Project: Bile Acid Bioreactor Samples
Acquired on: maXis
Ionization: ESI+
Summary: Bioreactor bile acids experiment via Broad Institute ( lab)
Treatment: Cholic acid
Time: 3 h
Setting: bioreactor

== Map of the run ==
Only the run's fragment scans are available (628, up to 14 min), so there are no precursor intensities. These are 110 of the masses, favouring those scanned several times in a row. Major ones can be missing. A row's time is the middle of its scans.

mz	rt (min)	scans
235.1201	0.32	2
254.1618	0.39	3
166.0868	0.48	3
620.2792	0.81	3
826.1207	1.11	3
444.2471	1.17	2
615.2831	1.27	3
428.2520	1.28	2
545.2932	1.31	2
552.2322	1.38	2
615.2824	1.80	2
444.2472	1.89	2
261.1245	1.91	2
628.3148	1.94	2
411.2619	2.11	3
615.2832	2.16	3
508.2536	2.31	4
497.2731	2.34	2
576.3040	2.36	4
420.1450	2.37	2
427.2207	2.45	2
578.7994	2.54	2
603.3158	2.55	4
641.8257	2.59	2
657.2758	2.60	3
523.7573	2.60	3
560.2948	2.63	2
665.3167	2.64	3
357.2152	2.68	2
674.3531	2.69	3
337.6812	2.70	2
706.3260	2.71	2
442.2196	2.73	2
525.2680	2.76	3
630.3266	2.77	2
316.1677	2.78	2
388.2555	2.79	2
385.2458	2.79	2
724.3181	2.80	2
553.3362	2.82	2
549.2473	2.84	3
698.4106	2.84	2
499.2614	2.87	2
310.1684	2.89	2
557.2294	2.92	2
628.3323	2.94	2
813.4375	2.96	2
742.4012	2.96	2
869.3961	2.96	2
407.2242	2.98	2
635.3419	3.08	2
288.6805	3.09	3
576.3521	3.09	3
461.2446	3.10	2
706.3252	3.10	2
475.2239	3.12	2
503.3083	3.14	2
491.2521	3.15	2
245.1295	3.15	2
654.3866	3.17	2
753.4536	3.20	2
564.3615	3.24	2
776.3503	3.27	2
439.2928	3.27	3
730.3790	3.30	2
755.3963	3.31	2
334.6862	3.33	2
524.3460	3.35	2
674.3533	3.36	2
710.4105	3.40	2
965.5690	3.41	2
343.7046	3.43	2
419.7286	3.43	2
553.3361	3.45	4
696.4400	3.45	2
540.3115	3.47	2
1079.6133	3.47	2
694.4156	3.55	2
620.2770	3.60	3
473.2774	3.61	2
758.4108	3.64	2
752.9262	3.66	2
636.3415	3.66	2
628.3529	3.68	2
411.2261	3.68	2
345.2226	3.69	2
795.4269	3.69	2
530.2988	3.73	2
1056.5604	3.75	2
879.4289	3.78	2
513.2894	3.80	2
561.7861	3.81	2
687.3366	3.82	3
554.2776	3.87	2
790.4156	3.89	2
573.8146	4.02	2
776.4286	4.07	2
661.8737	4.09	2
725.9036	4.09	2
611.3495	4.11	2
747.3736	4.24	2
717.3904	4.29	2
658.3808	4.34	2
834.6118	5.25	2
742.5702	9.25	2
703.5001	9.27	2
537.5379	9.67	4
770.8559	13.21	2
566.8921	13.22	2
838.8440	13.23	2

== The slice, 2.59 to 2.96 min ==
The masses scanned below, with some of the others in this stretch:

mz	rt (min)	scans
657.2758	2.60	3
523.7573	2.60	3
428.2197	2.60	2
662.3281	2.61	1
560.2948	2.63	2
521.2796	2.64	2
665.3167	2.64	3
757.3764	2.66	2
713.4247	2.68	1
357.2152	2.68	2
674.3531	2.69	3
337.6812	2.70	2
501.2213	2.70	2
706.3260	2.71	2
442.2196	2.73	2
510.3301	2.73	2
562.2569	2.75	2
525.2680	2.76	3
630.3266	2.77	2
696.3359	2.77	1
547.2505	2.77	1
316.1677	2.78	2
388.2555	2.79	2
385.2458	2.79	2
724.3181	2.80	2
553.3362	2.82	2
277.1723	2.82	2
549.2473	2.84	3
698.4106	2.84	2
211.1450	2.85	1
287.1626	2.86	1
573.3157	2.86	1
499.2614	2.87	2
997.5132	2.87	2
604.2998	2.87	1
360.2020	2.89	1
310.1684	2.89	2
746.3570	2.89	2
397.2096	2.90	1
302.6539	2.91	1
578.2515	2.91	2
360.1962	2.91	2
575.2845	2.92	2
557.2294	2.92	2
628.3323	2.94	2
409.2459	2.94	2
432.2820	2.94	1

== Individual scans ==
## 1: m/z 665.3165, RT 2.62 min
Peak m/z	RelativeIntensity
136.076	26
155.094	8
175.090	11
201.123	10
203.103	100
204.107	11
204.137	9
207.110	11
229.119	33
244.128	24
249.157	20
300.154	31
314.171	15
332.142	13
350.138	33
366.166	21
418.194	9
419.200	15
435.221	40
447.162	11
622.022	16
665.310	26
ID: Likely formula C30H44N6O11 ([M+H]+, ion C30H45N6O11+). Confidence 0.74.
Fragment ions: 665.310: precursor | 314.171: C14H24N3O5+ | 249.157: C9H21N4O4+ | 244.128: C10H18N3O4+ | 201.123: C9H17N2O3+ | 155.094: C6H11N4O+ | 136.076: C8H10NO+

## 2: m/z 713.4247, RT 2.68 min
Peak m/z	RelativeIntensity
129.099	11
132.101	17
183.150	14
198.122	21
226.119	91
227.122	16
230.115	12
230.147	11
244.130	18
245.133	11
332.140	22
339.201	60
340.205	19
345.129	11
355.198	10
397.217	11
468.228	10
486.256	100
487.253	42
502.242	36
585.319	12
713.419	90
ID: Likely formula C32H56N8O10 ([M+H]+, ion C32H57N8O10+). Confidence 0.86. Likely class: Carboxylic acids and derivatives. This scan alone may not settle the call.
Fragment ions: 713.419: precursor | 502.242: C22H36N3O10+ | 230.147: C10H20N3O3+ | 226.119: C10H16N3O3+ | 183.150: C10H19N2O+

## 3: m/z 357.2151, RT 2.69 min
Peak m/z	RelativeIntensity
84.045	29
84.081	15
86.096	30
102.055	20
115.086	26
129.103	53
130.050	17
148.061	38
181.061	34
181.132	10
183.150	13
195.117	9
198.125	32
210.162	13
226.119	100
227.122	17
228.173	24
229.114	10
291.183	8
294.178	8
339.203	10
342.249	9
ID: Tentative composition C16H29N4O5+. Confidence 0.81.
Fragment ions: 339.203: C16H27N4O4+ loss of H2O | 294.178: C15H24N3O3+ loss of CH5NO2 | 291.183: C15H23N4O2+ | 228.173: C11H22N3O2+ loss of C5H7NO3 | 226.119: C10H16N3O3+ loss of C6H13NO2 | 198.125: C9H16N3O2+ loss of C7H13NO3 | 183.150: C10H19N2O+ loss of C6H10N2O4 | 181.132: C10H17N2O+ loss of C6H12N2O4 | 181.061: C8H9N2O3+ loss of C8H20N2O2 | 148.061: C5H10NO4+ | 130.050: C5H8NO3+ | 129.103: C6H13N2O+ | 115.086: C5H11N2O+ | 102.055: C4H8NO2+ | 86.096: C5H12N+ | 84.081: C5H10N+ | 84.045: C4H6NO+

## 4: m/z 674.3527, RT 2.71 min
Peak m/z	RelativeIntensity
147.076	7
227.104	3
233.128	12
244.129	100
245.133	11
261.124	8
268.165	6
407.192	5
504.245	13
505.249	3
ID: [M+H]+ of C32H47N7O9; a weak lead is CC(N)C(=O)NC(C(=O)N1CCCC1C(=O)NC(Cc1ccc(O)cc1)C(=O)N1CCCC1C(=O)NC(CCC(N)=O)C(=O)O)C(C)C or something close to it. Confidence 0.51.
Fragment ions: 261.124: C14H17N2O3+ | 233.128: C13H17N2O2+ | 147.076: C5H11N2O3+

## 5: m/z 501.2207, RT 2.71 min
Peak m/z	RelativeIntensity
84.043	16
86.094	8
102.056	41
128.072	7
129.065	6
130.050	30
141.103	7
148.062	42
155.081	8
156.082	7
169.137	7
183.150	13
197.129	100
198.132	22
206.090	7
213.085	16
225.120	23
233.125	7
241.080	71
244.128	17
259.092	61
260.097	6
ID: Likely formula C21H32N4O10 ([M+H]+, ion C21H33N4O10+). Confidence 0.85. Likely class: Polypeptides.
Ranked candidates for C21H32N4O10 [M+H]+: CC(C)CC(NC(=O)C1CCC(=O)N1)C(=O)NC(CCC(=O)O)C(=O)NC(CCC(=O)O)C(=O)O (in silico) 8% | CCC(C)C(NC(=O)C1CCC(=O)N1)C(=O)NC(CCC(=O)O)C(=O)NC(CCC(=O)O)C(=O)O (in silico) 7% | something else 85%
Fragment ions: 259.092: C10H15N2O6+ | 244.128: C10H18N3O4+ | 233.125: C8H17N4O4+ | 225.120: C6H17N4O5+ | 197.129: C10H17N2O2+ | 183.150: C10H19N2O+ | 156.082: C11H10N+ | 155.081: C7H11N2O2+ | 148.062: C5H10NO4+ | 141.103: C7H13N2O+ | 130.050: C5H8NO3+ | 129.065: C5H9N2O2+ | 128.072: C6H10NO2+ | 102.056: C4H8NO2+ | 84.043: C4H6NO+

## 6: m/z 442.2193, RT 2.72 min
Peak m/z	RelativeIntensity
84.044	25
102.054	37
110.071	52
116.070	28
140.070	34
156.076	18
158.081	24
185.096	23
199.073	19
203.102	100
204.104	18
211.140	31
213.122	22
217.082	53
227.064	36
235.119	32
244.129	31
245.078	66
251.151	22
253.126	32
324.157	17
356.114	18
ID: Tentative formulas, best first: C20H32N3O8+ 0.10. Low-mass fragments fit 116.070 C5H10NO2+, 102.054 C4H8NO2+.

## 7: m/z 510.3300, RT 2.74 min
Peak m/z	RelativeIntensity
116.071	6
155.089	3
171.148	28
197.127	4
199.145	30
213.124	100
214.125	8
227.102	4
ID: [M+H]+ of C25H43N5O6; probably CC(C)C(N)C(=O)NC(C(=O)NC(C(=O)N1CCCC1C(=O)N1CCCC1C(=O)O)C(C)C)C(C)C or a near isomer. Confidence 0.75. Likely class: Polypeptides.
Fragment ions: 213.124: C10H17N2O3+ | 199.145: C10H19N2O2+ | 116.071: C5H10NO2+

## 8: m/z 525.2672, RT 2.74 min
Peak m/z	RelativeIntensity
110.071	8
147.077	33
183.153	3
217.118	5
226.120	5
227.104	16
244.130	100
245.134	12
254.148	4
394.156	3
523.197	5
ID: Likely formula C23H36N6O8 ([M+H]+, ion C23H37N6O8+). Confidence 0.87. Likely class: Polypeptides.
Ranked candidates for C23H36N6O8 [M+H]+: CC(C)CC(NC(=O)CNC(=O)C1CCC(=O)N1)C(=O)N1CCCC1C(=O)NC(CCC(N)=O)C(=O)O (in silico) 6% | CCC(C)C(NC(=O)CNC(=O)C1CCC(=O)N1)C(=O)N1CCCC1C(=O)NC(CCC(N)=O)C(=O)O (in silico) 4% | something else 90%
Fragment ions: 244.130: C10H18N3O4+ | 147.077: C5H11N2O3+ | 110.071: C5H8N3+

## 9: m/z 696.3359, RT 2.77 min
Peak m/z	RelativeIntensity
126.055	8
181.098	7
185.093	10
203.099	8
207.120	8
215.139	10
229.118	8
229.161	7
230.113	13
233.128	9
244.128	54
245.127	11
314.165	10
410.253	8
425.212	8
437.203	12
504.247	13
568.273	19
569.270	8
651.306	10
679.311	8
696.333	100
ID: Appears at about the same time as scan 4, and together they fit one molecule, C32H47N7O9, as [M+H]+ there and [M+Na]+ here. So this ion is probably C32H47N7NaO9+.
Fragment ions: 696.333: precursor | 679.311: C32H44N6NaO9+ loss of NH3 | 651.306: C31H44N6NaO8+ loss of CH3NO | 126.055: C6H8NO2+

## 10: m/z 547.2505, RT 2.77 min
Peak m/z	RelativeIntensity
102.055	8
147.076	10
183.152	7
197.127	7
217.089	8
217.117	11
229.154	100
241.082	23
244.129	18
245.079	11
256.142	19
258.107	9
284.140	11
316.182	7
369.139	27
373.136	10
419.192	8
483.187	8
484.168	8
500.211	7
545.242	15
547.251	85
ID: Appears at about the same time as scan 8, and the two masses fit one molecule, C23H36N6O8, as [M+H]+ there and [M+Na]+ here. The ion is then C23H36N6NaO8+.
Fragment ions: 547.251: precursor | 500.211: C22H31N5NaO7+ loss of CH5NO | 102.055: C4H8NO2+

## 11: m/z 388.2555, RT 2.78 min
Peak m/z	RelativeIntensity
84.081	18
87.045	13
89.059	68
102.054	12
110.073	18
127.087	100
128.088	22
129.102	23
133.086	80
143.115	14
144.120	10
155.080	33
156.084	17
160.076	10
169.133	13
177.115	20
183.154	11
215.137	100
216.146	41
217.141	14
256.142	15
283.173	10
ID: Low-mass fragments fit 102.054 C4H8NO2+, 89.059 C4H9O2+, 87.045 C4H7O2+, 84.081 C5H10N+.

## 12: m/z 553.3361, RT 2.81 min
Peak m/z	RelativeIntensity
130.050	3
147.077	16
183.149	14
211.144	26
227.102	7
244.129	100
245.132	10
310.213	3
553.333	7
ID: [M+H]+ of C26H44N6O7; a weak lead is CC(C)CC(N)C(=O)N1CCCC1C(=O)NC(C(=O)N1CCCC1C(=O)NC(CCC(N)=O)C(=O)O)C(C)C or something close to it. Confidence 0.54.
Fragment ions: 553.333: precursor | 244.129: C10H18N3O4+ | 211.144: C11H19N2O2+ | 183.149: C10H19N2O+ | 147.077: C5H11N2O3+

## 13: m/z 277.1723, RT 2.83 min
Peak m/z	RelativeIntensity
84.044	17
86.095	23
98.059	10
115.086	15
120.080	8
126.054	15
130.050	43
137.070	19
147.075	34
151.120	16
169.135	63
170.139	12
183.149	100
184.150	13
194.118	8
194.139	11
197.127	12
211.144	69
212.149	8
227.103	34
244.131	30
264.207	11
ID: Low-mass fragments fit 147.075 C5H11N2O3+, 115.086 C5H11N2O+, 86.095 C5H12N+.

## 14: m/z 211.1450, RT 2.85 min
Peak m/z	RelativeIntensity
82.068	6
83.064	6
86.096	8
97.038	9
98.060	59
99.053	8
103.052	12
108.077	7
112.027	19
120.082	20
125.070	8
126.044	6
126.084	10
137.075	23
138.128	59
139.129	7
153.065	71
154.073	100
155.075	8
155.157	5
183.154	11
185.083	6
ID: [M+H]+ of C11H18N2O2; a weak lead is Cyclo(proline-leucine), CC(C)CC1NC(=O)C2CCCN2C1=O or something close to it. Confidence 0.70. Likely class: Carboxylic acids and derivatives.
Fragment ions: 153.065: C7H9N2O2+ loss of C4H10 | 138.128: C9H16N+ loss of C2H3NO2 | 125.070: C6H9N2O+ loss of C5H10O | 120.082: C8H10N+ loss of C3H9NO2 | 103.052: C3H7N2O2+ loss of C8H12 | 98.060: C5H8NO+ loss of C6H11NO | 97.038: C4H5N2O+ loss of C7H14O | 86.096: C5H12N+ loss of C6H7NO2

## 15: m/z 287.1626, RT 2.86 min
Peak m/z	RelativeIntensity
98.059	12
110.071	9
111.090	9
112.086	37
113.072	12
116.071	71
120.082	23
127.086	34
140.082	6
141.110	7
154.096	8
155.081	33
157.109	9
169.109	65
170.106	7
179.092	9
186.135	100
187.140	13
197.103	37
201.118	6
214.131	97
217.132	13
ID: Low-mass fragments fit 116.071 C5H10NO2+, 113.072 C5H9N2O+.

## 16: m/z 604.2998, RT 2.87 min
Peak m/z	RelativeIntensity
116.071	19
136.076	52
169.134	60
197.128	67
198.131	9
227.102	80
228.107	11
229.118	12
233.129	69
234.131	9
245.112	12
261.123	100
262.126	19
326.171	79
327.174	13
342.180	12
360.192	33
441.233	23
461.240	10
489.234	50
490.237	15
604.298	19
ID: [M+H]+ of C29H41N5O9; probably beta-casochemotide-1, CC(C)C(NC(=O)C1CCCN1C(=O)C(N)Cc1ccc(O)cc1)C(=O)NC(CCC(=O)O)C(=O)N1CCCC1C(=O)O or a near isomer. Confidence 0.74. Likely class: Polypeptides.
Fragment ions: 604.298: precursor | 489.234: C24H33N4O7+ loss of C5H9NO2 | 261.123: C14H17N2O3+ | 245.112: C10H17N2O5+ | 233.129: C13H17N2O2+ | 229.118: C10H17N2O4+ | 227.102: C10H15N2O4+ | 197.128: C10H17N2O2+ | 169.134: C9H17N2O+ | 136.076: C8H10NO+ | 116.071: C5H10NO2+

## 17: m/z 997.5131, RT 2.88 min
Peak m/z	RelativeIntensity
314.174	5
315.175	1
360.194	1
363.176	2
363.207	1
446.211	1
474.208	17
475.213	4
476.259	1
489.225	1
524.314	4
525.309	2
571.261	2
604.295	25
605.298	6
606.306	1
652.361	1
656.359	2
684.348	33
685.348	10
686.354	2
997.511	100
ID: Tentative composition C46H69N12O13+. Confidence 0.58.

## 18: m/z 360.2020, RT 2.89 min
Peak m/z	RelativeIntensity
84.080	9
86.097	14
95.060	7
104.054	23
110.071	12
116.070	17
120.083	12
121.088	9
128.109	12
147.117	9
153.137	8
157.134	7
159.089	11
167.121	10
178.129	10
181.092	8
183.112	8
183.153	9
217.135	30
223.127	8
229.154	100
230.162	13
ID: Low-mass fragments fit 116.070 C5H10NO2+, 86.097 C5H12N+, 84.080 C5H10N+.

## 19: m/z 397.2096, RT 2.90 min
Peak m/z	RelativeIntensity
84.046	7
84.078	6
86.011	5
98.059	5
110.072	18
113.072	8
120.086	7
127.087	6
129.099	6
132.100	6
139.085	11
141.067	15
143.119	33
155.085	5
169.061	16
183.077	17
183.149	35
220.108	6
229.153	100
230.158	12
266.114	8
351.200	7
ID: Likely formula C18H28N4O6 ([M+H]+, ion C18H29N4O6+). Confidence 0.90. Likely class: Polypeptides. This scan alone may not settle the call.
Ranked candidates for C18H28N4O6 [M+H]+: CCC(C)C(NC(=O)C1CCCN1C(=O)CNC(=O)C1CCC(=O)N1)C(=O)O (in silico) 11% | CC(C)CC(NC(=O)C1CCCN1C(=O)CNC(=O)C1CCC(=O)N1)C(=O)O (in silico) 6% | something else 83%
Fragment ions: 351.200: C17H27N4O4+ loss of CH2O2 | 266.114: C12H16N3O4+ loss of C6H13NO2 | 229.153: C11H21N2O3+ loss of C7H8N2O3 | 220.108: C11H14N3O2+ loss of C7H15NO4 | 183.149: C10H19N2O+ | 183.077: C8H11N2O3+ | 169.061: C7H9N2O3+ | 155.085: C12H11+ | 143.119: C7H15N2O+ | 141.067: C6H9N2O2+ | 139.085: C7H11N2O+ | 127.087: C6H11N2O+ | 113.072: C5H9N2O+ | 110.072: C5H8N3+ | 98.059: C5H8NO+ | 84.046: C4H6NO+

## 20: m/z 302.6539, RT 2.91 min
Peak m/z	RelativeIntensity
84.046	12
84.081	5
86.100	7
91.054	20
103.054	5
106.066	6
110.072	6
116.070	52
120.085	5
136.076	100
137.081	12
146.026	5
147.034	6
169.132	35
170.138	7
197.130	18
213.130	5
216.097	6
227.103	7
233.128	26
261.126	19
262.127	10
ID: Low-mass fragments fit 84.081 C5H10N+, 84.046 C4H6NO+.

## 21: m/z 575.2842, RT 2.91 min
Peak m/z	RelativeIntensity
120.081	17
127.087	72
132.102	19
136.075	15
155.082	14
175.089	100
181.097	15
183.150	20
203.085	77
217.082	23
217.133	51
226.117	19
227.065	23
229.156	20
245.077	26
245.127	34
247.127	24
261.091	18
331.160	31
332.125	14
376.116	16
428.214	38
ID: Likely formula C27H38N6O8 ([M+H]+, ion C27H39N6O8+). Confidence 0.88.
Ranked candidates for C27H38N6O8 [M+H]+: CC(NC(=O)CNC(=O)C1CCCN1C(=O)C1CCCN1C(=O)C(N)Cc1ccccc1)C(=O)NC(CO)C(=O)O (in silico) 14% | NC(=O)CCC(NC(=O)C1CCCN1C(=O)C1CCCN1C(=O)C(N)Cc1ccccc1)C(=O)NC(CO)C(=O)O 7% | something else 79%
Fragment ions: 376.116: C17H18N3O7+ loss of C10H21N3O | 332.125: C16H18N3O5+ | 245.127: C14H17N2O2+ | 229.156: C11H21N2O3+ | 217.133: C13H17N2O+ | 203.085: C16H11+ | 183.150: C10H19N2O+ | 181.097: C9H13N2O2+ | 155.082: C7H11N2O2+ | 136.075: C8H10NO+ | 132.102: C6H14NO2+ | 127.087: C6H11N2O+ | 120.081: C8H10N+

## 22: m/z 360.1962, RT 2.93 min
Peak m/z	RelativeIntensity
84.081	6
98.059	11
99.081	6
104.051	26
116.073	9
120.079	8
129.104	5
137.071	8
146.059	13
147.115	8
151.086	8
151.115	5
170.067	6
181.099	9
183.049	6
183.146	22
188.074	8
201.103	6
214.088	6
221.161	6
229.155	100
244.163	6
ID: Tentative composition C16H30N3O4S+. Confidence 0.65.
Ranked candidates for C16H29N3O4S [M+H]+: Met-Pro-Ile, CCC(C)C(NC(=O)C1CCCN1C(=O)C(N)CCSC)C(=O)O 38% | Met-Pro-Leu, CSCCC(N)C(=O)N1CCCC1C(=O)NC(CC(C)C)C(=O)O 9% | CSCCC(N)C(=O)NCC1CCC(C(=O)NC(C)C(=O)O)CC1 4% | CSCCC(N)C(=O)N1CCC(C(=O)NC(C(=O)O)C(C)C)CC1 4% | something else 45%
Fragment ions: 244.163: C11H22N3O3+ loss of C5H8OS | 229.155: C11H21N2O3+ loss of C5H9NOS | 188.074: C8H14NO2S+ loss of C8H16N2O2 | 183.049: C9H11O2S+ loss of C7H19N3O2 | 151.086: C8H11N2O+ | 147.115: C6H15N2O2+ | 146.059: C9H8NO+ | 137.071: C7H9N2O+ | 129.104: C6H13N2O+ | 120.079: C8H10N+ | 99.081: C6H11O+ | 98.059: C5H8NO+ | 84.081: C5H10N+

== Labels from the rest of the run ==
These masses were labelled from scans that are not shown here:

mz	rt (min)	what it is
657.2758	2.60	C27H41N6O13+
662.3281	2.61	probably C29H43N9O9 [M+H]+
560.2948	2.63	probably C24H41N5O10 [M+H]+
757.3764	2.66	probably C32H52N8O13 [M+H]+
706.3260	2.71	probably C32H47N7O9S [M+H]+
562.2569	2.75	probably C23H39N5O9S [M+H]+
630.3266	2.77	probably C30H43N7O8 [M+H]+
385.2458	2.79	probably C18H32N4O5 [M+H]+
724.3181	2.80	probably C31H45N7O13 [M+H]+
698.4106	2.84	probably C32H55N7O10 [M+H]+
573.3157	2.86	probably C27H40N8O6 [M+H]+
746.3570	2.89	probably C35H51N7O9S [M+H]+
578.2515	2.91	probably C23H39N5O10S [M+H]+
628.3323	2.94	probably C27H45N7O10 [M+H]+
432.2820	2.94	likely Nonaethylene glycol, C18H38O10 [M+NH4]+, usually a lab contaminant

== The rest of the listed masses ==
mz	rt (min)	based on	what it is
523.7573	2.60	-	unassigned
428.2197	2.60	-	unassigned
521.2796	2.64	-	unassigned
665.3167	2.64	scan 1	probably C30H44N6O11 [M+H]+
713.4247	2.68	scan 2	probably C32H56N8O10 [M+H]+
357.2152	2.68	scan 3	tentatively C16H29N4O5+
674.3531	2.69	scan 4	tentatively CC(N)C(=O)NC(C(=O)N1CCCC1C(=O)NC(Cc1ccc(O)cc1)C(=O)N1CCCC1C(=O)NC(CCC(N)=O)C(=O)O)C(C)C or an isomer, C32H47N7O9 [M+H]+
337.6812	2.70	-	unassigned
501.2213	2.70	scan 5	probably C21H32N4O10 [M+H]+
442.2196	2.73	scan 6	unassigned
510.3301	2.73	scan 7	likely CC(C)C(N)C(=O)NC(C(=O)NC(C(=O)N1CCCC1C(=O)N1CCCC1C(=O)O)C(C)C)C(C)C or an isomer, C25H43N5O6 [M+H]+
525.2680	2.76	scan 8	probably C23H36N6O8 [M+H]+
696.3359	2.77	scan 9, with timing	probably [M+Na]+ of the molecule that gives 674.3531 (C32H47N7O9)
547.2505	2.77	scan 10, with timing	probably [M+Na]+ of the molecule that gives 525.2680 (C23H36N6O8)
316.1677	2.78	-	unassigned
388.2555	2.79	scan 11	unassigned
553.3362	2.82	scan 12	tentatively CC(C)CC(N)C(=O)N1CCCC1C(=O)NC(C(=O)N1CCCC1C(=O)NC(CCC(N)=O)C(=O)O)C(C)C or an isomer, C26H44N6O7 [M+H]+
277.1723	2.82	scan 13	unassigned
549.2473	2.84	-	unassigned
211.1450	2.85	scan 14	tentatively Cyclo(proline-leucine) or an isomer, C11H18N2O2 [M+H]+
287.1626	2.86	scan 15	unassigned
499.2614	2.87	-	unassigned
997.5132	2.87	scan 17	tentatively C46H69N12O13+
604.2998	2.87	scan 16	likely beta-casochemotide-1 or an isomer, C29H41N5O9 [M+H]+
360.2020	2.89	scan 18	unassigned
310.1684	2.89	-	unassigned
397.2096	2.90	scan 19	probably C18H28N4O6 [M+H]+
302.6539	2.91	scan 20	unassigned
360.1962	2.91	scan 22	tentatively C16H30N3O4S+
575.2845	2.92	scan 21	probably C27H38N6O8 [M+H]+
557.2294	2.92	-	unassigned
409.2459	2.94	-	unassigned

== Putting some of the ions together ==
- At 2.69 min, 2 masses probably come from one molecule, tentatively CC(N)C(=O)NC(C(=O)N1CCCC1C(=O)NC(Cc1ccc(O)cc1)C(=O)N1CCCC1C(=O)NC(CCC(N)=O)C(=O)O)C(C)C or an isomer (C32H47N7O9): 674.3531 [M+H]+ and 696.3359 [M+Na]+.
- At 2.76 min, 2 masses probably come from one molecule, C23H36N6O8: 525.2680 [M+H]+ and 547.2505 [M+Na]+.